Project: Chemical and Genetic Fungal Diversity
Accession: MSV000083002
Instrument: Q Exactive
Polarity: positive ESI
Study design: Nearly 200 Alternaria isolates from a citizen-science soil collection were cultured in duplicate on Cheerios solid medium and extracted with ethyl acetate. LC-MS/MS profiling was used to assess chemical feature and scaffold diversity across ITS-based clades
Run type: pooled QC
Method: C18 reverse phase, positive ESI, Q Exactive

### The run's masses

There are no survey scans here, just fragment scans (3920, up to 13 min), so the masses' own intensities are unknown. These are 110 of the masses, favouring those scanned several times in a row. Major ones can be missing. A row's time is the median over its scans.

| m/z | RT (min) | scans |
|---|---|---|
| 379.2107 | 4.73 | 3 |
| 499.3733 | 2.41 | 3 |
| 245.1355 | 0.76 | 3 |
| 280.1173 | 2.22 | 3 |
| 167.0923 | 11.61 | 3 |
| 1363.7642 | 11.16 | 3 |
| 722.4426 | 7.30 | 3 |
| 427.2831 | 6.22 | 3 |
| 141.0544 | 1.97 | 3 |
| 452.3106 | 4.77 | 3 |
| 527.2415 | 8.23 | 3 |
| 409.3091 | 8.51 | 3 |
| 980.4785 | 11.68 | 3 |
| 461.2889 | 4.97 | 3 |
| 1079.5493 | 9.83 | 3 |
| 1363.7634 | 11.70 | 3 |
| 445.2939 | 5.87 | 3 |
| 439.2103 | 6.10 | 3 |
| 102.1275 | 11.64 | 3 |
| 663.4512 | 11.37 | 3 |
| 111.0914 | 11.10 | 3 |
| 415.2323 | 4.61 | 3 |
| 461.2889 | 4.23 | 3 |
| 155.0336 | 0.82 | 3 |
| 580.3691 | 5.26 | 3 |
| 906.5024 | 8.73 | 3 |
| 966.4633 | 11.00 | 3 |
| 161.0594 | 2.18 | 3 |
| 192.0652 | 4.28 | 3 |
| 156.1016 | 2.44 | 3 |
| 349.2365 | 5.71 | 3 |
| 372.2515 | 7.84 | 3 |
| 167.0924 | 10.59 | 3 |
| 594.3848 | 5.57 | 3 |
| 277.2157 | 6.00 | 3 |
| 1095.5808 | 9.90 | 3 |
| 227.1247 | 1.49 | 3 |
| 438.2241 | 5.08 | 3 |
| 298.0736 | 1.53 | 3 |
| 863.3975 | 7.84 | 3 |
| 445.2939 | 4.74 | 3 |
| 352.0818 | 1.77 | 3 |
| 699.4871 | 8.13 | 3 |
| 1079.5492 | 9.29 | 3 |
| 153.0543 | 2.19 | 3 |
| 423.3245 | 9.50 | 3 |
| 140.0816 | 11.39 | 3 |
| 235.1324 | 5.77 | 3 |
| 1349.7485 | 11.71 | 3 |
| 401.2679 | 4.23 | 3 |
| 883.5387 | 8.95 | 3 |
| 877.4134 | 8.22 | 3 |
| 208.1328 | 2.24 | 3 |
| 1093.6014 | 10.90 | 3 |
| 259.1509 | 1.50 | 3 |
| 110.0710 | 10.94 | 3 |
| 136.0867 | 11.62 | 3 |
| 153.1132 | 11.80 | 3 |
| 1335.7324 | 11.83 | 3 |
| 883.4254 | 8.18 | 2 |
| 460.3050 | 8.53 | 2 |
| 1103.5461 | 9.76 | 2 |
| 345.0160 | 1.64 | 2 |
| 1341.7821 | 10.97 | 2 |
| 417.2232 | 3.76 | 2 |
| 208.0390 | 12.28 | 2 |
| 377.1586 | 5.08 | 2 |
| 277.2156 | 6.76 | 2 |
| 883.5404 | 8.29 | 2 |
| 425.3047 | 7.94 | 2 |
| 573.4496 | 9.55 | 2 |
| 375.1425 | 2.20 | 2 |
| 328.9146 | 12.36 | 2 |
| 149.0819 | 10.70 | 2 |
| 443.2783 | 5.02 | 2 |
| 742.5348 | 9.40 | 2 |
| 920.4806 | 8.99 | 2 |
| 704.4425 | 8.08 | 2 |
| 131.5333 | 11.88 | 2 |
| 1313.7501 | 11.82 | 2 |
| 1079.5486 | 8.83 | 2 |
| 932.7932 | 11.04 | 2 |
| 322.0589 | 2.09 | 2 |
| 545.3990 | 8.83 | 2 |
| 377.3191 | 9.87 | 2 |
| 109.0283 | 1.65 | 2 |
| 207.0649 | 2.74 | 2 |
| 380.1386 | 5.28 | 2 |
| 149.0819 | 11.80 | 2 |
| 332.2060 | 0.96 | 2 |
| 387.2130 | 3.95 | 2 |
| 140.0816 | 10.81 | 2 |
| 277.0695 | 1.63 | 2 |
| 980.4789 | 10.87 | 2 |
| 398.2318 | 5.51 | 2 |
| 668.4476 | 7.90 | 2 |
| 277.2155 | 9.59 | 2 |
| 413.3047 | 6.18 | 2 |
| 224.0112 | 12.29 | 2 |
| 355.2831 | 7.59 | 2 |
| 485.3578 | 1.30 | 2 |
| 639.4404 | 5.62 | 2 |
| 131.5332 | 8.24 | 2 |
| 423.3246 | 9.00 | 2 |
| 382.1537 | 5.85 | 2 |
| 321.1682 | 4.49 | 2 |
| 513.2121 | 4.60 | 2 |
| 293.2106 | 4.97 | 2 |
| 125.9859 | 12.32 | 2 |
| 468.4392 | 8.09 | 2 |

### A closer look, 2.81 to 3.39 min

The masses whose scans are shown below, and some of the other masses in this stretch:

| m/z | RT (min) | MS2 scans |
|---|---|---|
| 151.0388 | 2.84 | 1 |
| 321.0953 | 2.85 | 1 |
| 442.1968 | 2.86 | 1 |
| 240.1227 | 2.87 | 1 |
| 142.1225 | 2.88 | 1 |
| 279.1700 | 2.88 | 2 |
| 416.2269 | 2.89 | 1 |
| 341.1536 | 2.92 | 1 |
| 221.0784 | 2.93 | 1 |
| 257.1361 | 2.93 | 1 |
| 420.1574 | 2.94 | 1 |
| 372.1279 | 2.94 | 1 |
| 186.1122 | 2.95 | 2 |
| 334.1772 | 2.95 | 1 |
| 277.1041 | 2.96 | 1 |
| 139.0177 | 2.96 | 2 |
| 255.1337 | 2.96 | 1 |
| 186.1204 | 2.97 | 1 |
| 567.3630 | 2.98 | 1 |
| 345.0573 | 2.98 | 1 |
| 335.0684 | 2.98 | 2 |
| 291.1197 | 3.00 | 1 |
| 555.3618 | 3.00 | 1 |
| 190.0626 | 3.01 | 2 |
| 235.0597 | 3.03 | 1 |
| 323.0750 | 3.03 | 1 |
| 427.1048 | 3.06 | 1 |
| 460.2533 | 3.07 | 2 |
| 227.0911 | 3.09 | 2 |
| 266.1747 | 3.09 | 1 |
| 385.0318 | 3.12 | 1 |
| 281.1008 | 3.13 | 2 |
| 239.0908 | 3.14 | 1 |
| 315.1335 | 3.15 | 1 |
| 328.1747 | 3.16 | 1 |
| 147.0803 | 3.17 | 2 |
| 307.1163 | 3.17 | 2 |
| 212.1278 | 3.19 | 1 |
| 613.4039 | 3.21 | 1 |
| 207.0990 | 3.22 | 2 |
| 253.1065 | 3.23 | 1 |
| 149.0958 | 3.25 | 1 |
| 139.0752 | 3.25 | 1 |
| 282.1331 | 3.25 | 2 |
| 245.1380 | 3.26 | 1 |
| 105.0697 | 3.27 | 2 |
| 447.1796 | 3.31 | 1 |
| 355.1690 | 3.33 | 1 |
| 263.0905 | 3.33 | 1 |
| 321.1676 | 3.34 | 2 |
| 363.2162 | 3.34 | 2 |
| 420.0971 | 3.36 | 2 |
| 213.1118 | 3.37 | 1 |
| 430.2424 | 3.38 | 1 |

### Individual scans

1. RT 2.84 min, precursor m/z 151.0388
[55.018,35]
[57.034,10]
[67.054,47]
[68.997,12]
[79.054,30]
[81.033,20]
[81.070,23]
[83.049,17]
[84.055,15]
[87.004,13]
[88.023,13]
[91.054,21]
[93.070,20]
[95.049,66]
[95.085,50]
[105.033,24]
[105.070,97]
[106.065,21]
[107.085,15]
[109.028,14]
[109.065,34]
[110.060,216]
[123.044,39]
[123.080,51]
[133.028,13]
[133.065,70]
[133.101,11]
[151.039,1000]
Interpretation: Composition C8H7O3+; not identified further. Another ion of the same compound would help confirm this.

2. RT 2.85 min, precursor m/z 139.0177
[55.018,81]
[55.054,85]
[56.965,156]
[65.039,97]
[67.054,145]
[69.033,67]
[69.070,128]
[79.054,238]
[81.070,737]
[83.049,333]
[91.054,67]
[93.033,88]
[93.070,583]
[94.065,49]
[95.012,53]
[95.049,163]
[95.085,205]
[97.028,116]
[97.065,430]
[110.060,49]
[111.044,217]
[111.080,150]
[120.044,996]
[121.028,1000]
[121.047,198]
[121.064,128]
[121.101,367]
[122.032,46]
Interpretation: Low-mass fragments fit 65.039 C5H5+, 55.054 C4H7+.

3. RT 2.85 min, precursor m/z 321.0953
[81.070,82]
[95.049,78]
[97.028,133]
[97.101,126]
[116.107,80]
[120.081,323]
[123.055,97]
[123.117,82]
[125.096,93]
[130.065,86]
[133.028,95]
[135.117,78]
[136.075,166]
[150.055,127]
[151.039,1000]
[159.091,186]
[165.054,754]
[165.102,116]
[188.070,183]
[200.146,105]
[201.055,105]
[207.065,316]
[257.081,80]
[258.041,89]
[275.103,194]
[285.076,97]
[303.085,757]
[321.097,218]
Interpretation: Precursor loses H2O to 303.085. Low-mass fragments fit 165.102 C9H13N2O+, 159.091 C10H11N2+, 136.075 C8H10NO+, 135.117 C10H15+, 130.065 C9H8N+, 125.096 C8H13O+, 123.117 C9H15+, 123.055 C6H7N2O+, 120.081 C8H10N+, 116.107 C6H14NO+, 97.101 C7H13+, 97.028 C5H5O2+, 95.049 C6H7O+, 81.070 C6H9+. Candidate ion formulas, none certain: C15H14N4NaO3+, score 0.10.

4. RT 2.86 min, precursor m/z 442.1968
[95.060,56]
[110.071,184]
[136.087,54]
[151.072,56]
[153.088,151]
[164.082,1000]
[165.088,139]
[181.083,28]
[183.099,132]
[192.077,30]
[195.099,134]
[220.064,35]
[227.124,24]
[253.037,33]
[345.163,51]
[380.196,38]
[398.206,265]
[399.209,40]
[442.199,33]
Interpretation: C23H28N3O6+; most likely C23H27N3O6 as [M+H]+. No structure assigned. (p = 0.85).
Fragment ions: 95.060 C5H7N2+; 110.071 C5H8N3+; 136.087 C7H10N3+; 164.082 C8H10N3O+; 398.206 C22H28N3O4+ loss of CO2; 442.199 C23H28N3O6+ precursor

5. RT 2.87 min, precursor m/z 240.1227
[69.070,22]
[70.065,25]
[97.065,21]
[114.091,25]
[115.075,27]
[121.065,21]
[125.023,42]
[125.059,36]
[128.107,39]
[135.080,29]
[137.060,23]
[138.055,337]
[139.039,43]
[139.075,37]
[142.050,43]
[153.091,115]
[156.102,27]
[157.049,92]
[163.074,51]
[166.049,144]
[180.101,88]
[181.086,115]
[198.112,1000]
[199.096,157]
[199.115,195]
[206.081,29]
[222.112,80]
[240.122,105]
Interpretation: C12H18NO4+; most likely C12H17NO4 as [M+H]+. No structure assigned. (p = 0.98).
Fragment ions: 125.023 C6H5O3+ loss of C6H13NO; 138.055 C7H8NO2+ loss of C5H10O2; 139.039 C7H7O3+ loss of C5H11NO; 142.050 C6H8NO3+ loss of C6H10O; 153.091 C9H13O2+ loss of C3H5NO2; 157.049 C7H9O4+ loss of C5H9N; 166.049 C8H8NO3+ loss of C4H10O; 180.101 C10H14NO2+ loss of C2H4O2; 181.086 C10H13O3+ loss of C2H5NO; 198.112 C10H16NO3+ loss of C2H2O; 199.096 C10H15O4+ loss of C2H3N; 222.112 C12H16NO3+ loss of H2O; 240.122 C12H18NO4+ precursor

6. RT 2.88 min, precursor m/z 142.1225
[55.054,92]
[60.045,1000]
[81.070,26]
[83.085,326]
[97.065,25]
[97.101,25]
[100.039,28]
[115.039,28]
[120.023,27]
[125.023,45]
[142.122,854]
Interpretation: C8H16NO+; most likely C8H15NO as [M+H]+. No structure assigned. (p = 0.93).
Possible structures for C8H15NO [M+H]+ (probability): N-Cyclohexylacetamide, CC(=O)NC1CCCCC1 47%; not listed 53%
Fragment ions: 55.054 C4H7+ loss of C4H9NO; 60.045 C2H6NO+ loss of C6H10; 83.085 C6H11+ loss of C2H5NO; 142.122 C8H16NO+ precursor

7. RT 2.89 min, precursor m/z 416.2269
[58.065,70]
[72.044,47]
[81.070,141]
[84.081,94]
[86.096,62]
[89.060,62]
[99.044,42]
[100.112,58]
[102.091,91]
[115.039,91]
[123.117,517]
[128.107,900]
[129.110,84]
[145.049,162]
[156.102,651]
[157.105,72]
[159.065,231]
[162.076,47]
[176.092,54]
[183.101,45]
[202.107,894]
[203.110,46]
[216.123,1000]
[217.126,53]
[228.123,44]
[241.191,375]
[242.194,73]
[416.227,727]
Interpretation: C20H34NO8+; most likely C20H33NO8 as [M+H]+. No structure assigned. This scan alone may not settle the call. (p = 0.89).
Fragment ions: 58.065 C3H8N+; 72.044 C3H6NO+; 81.070 C6H9+; 84.081 C5H10N+; 86.096 C5H12N+; 89.060 C4H9O2+; 99.044 C5H7O2+; 100.112 C6H14N+; 102.091 C5H12NO+; 115.039 C5H7O3+; 123.117 C9H15+; 128.107 C7H14NO+; 145.049 C6H9O4+; 156.102 C8H14NO2+; 159.065 C7H11O4+; 162.076 C6H12NO4+; 176.092 C7H14NO4+; 183.101 C10H15O3+; 202.107 C9H16NO4+; 216.123 C10H18NO4+; 228.123 C11H18NO4+ loss of C9H16O4; 416.227 C20H34NO8+ precursor

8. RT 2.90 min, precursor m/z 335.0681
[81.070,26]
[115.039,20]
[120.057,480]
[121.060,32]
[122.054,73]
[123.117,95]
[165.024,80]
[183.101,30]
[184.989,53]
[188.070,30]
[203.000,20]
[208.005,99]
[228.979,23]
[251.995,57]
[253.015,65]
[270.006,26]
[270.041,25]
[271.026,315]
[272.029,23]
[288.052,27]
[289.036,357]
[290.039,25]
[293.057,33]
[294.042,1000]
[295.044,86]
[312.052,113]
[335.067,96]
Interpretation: Probably not a sample metabolite as such: iron adduct ion, FeC14H19N2O4+. (p = 0.66)

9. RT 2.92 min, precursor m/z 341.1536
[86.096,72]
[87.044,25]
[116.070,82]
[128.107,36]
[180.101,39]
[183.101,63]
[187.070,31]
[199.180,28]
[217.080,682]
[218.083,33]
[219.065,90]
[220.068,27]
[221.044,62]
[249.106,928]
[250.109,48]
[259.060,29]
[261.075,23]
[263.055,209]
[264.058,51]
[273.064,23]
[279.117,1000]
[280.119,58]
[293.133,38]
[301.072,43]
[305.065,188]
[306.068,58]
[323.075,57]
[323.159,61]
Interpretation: C11H22N6NaO5+; most likely C11H22N6O5 as [M+Na]+. No structure assigned. This scan alone may not settle the call. (p = 0.71).
Possible structures for C11H22N6O5 [M+Na]+ (probability): COCNc1nc(N(CO)COC)nc(N(CO)COC)n1 15%; COCN(CO)c1nc(NCO)nc(N(COC)COC)n1 13%; not listed 72%
Fragment ions: 86.096 C5H12N+; 116.070 C5H10NO2+; 217.080 C6H11N5O4+•; 249.106 C8H14N6NaO2+ loss of C3H8O3; 279.117 C9H16N6NaO3+ loss of C2H6O2

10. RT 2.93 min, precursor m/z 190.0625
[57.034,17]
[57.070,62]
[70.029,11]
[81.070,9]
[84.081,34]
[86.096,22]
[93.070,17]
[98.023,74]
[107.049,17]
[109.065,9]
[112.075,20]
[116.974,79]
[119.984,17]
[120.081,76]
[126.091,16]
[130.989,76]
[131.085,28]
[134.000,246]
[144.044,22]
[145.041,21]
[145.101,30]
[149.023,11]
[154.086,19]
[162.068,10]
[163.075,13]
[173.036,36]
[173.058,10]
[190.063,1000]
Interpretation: C8H13ClNO2+; most likely C8H12ClNO2 as [M+H]+. No structure assigned. (p = 0.85).
Fragment ions: 57.034 C3H5O+ loss of C5H8ClNO; 57.070 C4H9+ loss of C4H4ClNO2; 70.029 C3H4NO+ loss of C5H9ClO; 84.081 C5H10N+ loss of C3H3ClO2; 86.096 C5H12N+ loss of C3HClO2; 93.070 C7H9+ loss of CH4ClNO2; 98.023 C4H4NO2+ loss of C4H9Cl; 107.049 C7H7O+; 112.075 C6H10NO+ loss of C2H3ClO; 116.974 C4H2ClO2+ loss of C4H11N; 119.984 C3H3ClNO2+ loss of C5H10; 120.081 C8H10N+; 126.091 C7H12NO+ loss of CHClO; 130.989 C5H4ClO2+ loss of C3H9N; 134.000 C4H5ClNO2+ loss of C4H8; 145.041 C7H10ClO+ loss of CH3NO; 154.086 C8H12NO2+ loss of HCl; 162.068 C7H13ClNO+ loss of CO; 173.036 C8H10ClO2+ loss of NH3; 190.063 C8H13ClNO2+ precursor

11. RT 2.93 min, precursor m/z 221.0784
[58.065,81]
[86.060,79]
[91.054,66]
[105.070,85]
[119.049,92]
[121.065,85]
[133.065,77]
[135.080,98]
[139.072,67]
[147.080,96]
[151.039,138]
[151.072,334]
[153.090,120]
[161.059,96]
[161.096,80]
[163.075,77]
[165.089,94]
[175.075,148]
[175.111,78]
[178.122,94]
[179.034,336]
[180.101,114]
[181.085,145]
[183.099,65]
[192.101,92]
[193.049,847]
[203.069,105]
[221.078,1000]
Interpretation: Best ion formula, uncertain: C10H14NaO4+. This scan alone may not settle the call.

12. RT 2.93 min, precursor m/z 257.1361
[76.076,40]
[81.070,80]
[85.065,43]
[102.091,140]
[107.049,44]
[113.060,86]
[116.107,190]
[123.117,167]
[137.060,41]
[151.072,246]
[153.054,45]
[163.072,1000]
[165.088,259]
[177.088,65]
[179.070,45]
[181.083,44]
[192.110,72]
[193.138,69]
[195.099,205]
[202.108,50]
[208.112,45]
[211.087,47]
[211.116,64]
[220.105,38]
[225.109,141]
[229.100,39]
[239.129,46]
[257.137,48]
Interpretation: Precursor loses CH4O to 225.109. Low-mass fragments fit 116.107 C6H14NO+, 102.091 C5H12NO+, 81.070 C6H9+.

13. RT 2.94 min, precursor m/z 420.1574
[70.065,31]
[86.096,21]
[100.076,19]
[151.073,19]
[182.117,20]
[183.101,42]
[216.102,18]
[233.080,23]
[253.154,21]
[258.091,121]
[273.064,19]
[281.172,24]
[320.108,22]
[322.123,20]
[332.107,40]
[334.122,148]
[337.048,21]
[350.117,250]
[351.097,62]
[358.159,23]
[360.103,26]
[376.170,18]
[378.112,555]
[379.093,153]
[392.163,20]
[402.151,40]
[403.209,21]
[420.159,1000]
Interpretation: Precursor loses C3H6 to 378.112. Candidate ion formulas, none certain: C20H26N3O5S+, score 0.66. If right, neutral C20H25N3O5S, [M+H]+. If C20H26N3O5S+: peaks explained: 378.112 C17H20N3O5S+, 358.159 C19H24N3O2S+, 350.117 C16H20N3O4S+, 334.122 C16H20N3O3S+, 233.080 C13H13O4+, 183.101 C10H15O3+, 70.065 C4H8N+.

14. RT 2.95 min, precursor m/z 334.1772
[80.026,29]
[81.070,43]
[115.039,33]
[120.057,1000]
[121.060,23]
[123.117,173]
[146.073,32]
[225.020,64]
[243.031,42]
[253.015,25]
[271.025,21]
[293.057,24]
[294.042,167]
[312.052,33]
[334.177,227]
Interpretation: C16H29ClNO4+; most likely C16H28ClNO4 as [M+H]+. No structure assigned. (p = 0.75).
Possible structures for C16H28ClNO4 [M+H]+ (probability): CC1(C)CC(OC(=O)CCCC(=O)O)CC(C)(C)N1CCCl (in silico) 14%; not listed 86%
Fragment ions: 81.070 C6H9+; 120.057 C5H11ClN+; 123.117 C9H15+; 334.177 C16H29ClNO4+ precursor

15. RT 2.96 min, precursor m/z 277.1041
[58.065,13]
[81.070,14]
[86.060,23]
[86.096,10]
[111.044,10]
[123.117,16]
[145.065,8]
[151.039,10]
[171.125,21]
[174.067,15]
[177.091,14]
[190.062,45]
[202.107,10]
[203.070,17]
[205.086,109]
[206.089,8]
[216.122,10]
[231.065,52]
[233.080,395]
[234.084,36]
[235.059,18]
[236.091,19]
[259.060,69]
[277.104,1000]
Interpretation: Best ion formula, uncertain: C13H18NaO5+.

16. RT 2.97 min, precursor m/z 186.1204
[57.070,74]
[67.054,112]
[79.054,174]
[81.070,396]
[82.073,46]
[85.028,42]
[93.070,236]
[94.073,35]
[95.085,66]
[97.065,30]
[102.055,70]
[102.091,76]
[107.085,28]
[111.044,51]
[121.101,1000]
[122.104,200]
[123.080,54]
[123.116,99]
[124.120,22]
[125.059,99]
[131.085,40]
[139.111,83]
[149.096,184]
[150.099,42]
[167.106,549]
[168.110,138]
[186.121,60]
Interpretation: C10H17O3+; most likely C10H16O3 as [M+H]+. No structure assigned. The selected precursor is its M+1 isotope peak. (p = 0.88)

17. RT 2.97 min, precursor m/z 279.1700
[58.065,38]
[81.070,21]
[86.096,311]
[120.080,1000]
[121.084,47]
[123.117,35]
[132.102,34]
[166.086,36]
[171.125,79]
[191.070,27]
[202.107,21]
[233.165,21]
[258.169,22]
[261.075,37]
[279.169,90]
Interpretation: Tentatively H-Phe-Leu-OH, CC(C)CC(NC(=O)C(N)Cc1ccccc1)C(=O)O or a related isomer (C15H22N2O3, [M+H]+). (p = 0.54). Likely class: Carboxylic acids and derivatives.
Fragment ions: 86.096 C5H12N+ loss of C10H11NO3; 120.080 C8H10N+ loss of C7H13NO3; 279.169 C15H23N2O3+ precursor

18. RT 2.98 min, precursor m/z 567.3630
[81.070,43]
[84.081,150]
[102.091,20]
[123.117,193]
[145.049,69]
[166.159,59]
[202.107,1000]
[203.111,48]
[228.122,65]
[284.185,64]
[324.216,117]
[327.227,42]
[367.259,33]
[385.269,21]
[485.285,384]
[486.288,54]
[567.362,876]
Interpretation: C30H51N2O8+; most likely C30H50N2O8 as [M+H]+. No structure assigned. (p = 0.89).
Fragment ions: 81.070 C6H9+; 84.081 C5H10N+; 123.117 C9H15+; 145.049 C6H9O4+; 166.159 C11H20N+; 202.107 C9H16NO4+; 228.122 C11H18NO4+; 284.185 C15H26NO4+; 324.216 C18H30NO4+; 327.227 C17H31N2O4+; 485.285 C24H41N2O8+ loss of C6H10; 567.362 C30H51N2O8+ precursor

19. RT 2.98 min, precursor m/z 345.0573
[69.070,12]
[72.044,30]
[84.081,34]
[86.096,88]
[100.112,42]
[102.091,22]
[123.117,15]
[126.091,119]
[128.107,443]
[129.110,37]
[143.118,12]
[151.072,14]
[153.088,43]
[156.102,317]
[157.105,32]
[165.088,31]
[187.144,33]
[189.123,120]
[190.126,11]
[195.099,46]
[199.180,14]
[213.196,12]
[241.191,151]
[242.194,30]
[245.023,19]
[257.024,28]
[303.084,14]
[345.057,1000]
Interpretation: Low-mass fragments fit 128.107 C7H14NO+, 126.091 C7H12NO+, 100.112 C6H14N+, 86.096 C5H12N+, 84.081 C5H10N+, 72.044 C3H6NO+.

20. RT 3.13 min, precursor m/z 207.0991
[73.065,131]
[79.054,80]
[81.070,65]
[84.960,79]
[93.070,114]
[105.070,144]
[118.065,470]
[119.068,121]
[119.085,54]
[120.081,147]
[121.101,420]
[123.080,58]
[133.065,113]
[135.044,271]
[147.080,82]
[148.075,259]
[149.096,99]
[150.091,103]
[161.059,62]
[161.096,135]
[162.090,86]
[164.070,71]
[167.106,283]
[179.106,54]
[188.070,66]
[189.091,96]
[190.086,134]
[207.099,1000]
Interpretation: Low-mass fragments fit 150.091 C9H12NO+, 123.080 C8H11O+, 121.101 C9H13+, 93.070 C7H9+, 81.070 C6H9+, 79.054 C6H7+, 73.065 C4H9O+.

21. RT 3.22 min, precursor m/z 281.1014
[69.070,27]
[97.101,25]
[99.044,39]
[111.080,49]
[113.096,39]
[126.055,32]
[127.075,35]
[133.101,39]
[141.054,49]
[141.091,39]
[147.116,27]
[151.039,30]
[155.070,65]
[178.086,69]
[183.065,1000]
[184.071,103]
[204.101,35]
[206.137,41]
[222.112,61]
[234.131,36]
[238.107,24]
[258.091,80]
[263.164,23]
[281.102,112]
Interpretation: C14H17O6+; most likely C14H16O6 as [M+H]+. No structure assigned. (p = 0.73).
Fragment ions: 111.080 C7H11O+ loss of C7H6O5; 141.054 C7H9O3+ loss of C7H8O3; 155.070 C8H11O3+ loss of C6H6O3; 183.065 C9H11O4+ loss of C5H6O2; 281.102 C14H17O6+ precursor

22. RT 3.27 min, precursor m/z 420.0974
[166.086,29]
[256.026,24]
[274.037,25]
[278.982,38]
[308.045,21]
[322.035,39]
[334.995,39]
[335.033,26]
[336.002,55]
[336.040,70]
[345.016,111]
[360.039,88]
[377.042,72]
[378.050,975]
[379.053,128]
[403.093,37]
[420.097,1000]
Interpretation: Probably not a sample metabolite as such: iron adduct ion, FeC18H24N2O6+. (p = 0.83)

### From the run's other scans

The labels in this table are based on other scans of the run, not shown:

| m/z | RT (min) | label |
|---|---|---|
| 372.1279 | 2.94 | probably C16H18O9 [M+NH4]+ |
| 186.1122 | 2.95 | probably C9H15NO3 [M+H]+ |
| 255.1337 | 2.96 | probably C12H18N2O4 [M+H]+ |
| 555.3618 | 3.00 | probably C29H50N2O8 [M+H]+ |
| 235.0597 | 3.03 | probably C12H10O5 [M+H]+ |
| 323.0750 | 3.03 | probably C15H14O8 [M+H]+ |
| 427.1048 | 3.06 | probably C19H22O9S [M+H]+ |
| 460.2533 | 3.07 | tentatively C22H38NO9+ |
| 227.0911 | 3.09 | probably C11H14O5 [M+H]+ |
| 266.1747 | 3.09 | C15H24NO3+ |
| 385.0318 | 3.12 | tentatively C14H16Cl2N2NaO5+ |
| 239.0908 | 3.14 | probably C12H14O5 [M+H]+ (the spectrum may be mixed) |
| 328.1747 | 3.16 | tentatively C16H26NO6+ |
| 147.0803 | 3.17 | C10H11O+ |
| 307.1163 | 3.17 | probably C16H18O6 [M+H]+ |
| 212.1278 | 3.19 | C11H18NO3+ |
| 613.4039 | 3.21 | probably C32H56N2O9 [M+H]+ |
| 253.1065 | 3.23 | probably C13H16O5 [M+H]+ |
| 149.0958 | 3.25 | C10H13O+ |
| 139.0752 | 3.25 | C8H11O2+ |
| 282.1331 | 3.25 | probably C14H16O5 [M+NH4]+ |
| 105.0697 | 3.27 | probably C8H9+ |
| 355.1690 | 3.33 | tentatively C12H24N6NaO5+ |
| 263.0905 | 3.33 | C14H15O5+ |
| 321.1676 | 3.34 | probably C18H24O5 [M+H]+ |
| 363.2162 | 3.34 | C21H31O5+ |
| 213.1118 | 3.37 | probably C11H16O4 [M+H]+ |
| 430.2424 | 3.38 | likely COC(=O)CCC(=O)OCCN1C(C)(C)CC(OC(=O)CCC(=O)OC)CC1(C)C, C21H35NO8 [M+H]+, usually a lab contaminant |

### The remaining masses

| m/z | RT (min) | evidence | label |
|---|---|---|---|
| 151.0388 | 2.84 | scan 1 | probably C8H7O3+ |
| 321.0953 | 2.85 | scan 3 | no label |
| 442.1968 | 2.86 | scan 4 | probably C23H27N3O6 [M+H]+ |
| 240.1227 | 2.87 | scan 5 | probably C12H17NO4 [M+H]+ |
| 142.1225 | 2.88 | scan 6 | probably C8H15NO [M+H]+ |
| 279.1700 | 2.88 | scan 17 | tentatively H-Phe-Leu-OH or an isomer, C15H22N2O3 [M+H]+ |
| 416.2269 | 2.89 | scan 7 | probably C20H33NO8 [M+H]+ |
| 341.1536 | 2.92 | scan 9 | probably C11H22N6O5 [M+Na]+ |
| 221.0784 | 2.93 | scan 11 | tentatively C10H14NaO4+ |
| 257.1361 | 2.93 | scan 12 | no label |
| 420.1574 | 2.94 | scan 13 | no label |
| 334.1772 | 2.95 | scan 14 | probably C16H28ClNO4 [M+H]+ |
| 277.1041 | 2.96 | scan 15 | tentatively C13H18NaO5+ |
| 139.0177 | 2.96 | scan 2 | no label |
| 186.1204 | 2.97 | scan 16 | perhaps an isotope peak of C10H17O3+ |
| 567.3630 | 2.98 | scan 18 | probably C30H50N2O8 [M+H]+ |
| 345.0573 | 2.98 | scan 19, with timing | probably [M+Na]+ of the molecule that gives 323.0750 (C15H14O8) |
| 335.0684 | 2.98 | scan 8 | probably an iron adduct ion |
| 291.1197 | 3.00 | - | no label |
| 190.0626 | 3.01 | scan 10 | probably C8H12ClNO2 [M+H]+ |
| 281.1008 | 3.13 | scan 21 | probably C14H16O6 [M+H]+ |
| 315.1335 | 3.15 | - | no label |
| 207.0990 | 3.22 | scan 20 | no label |
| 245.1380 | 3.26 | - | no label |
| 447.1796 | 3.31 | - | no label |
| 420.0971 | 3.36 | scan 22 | probably an iron adduct ion |

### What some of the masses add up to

- At 3.03 min, 2 masses probably come from one molecule, C15H14O8: 323.0750 [M+H]+ and 345.0573 [M+Na]+.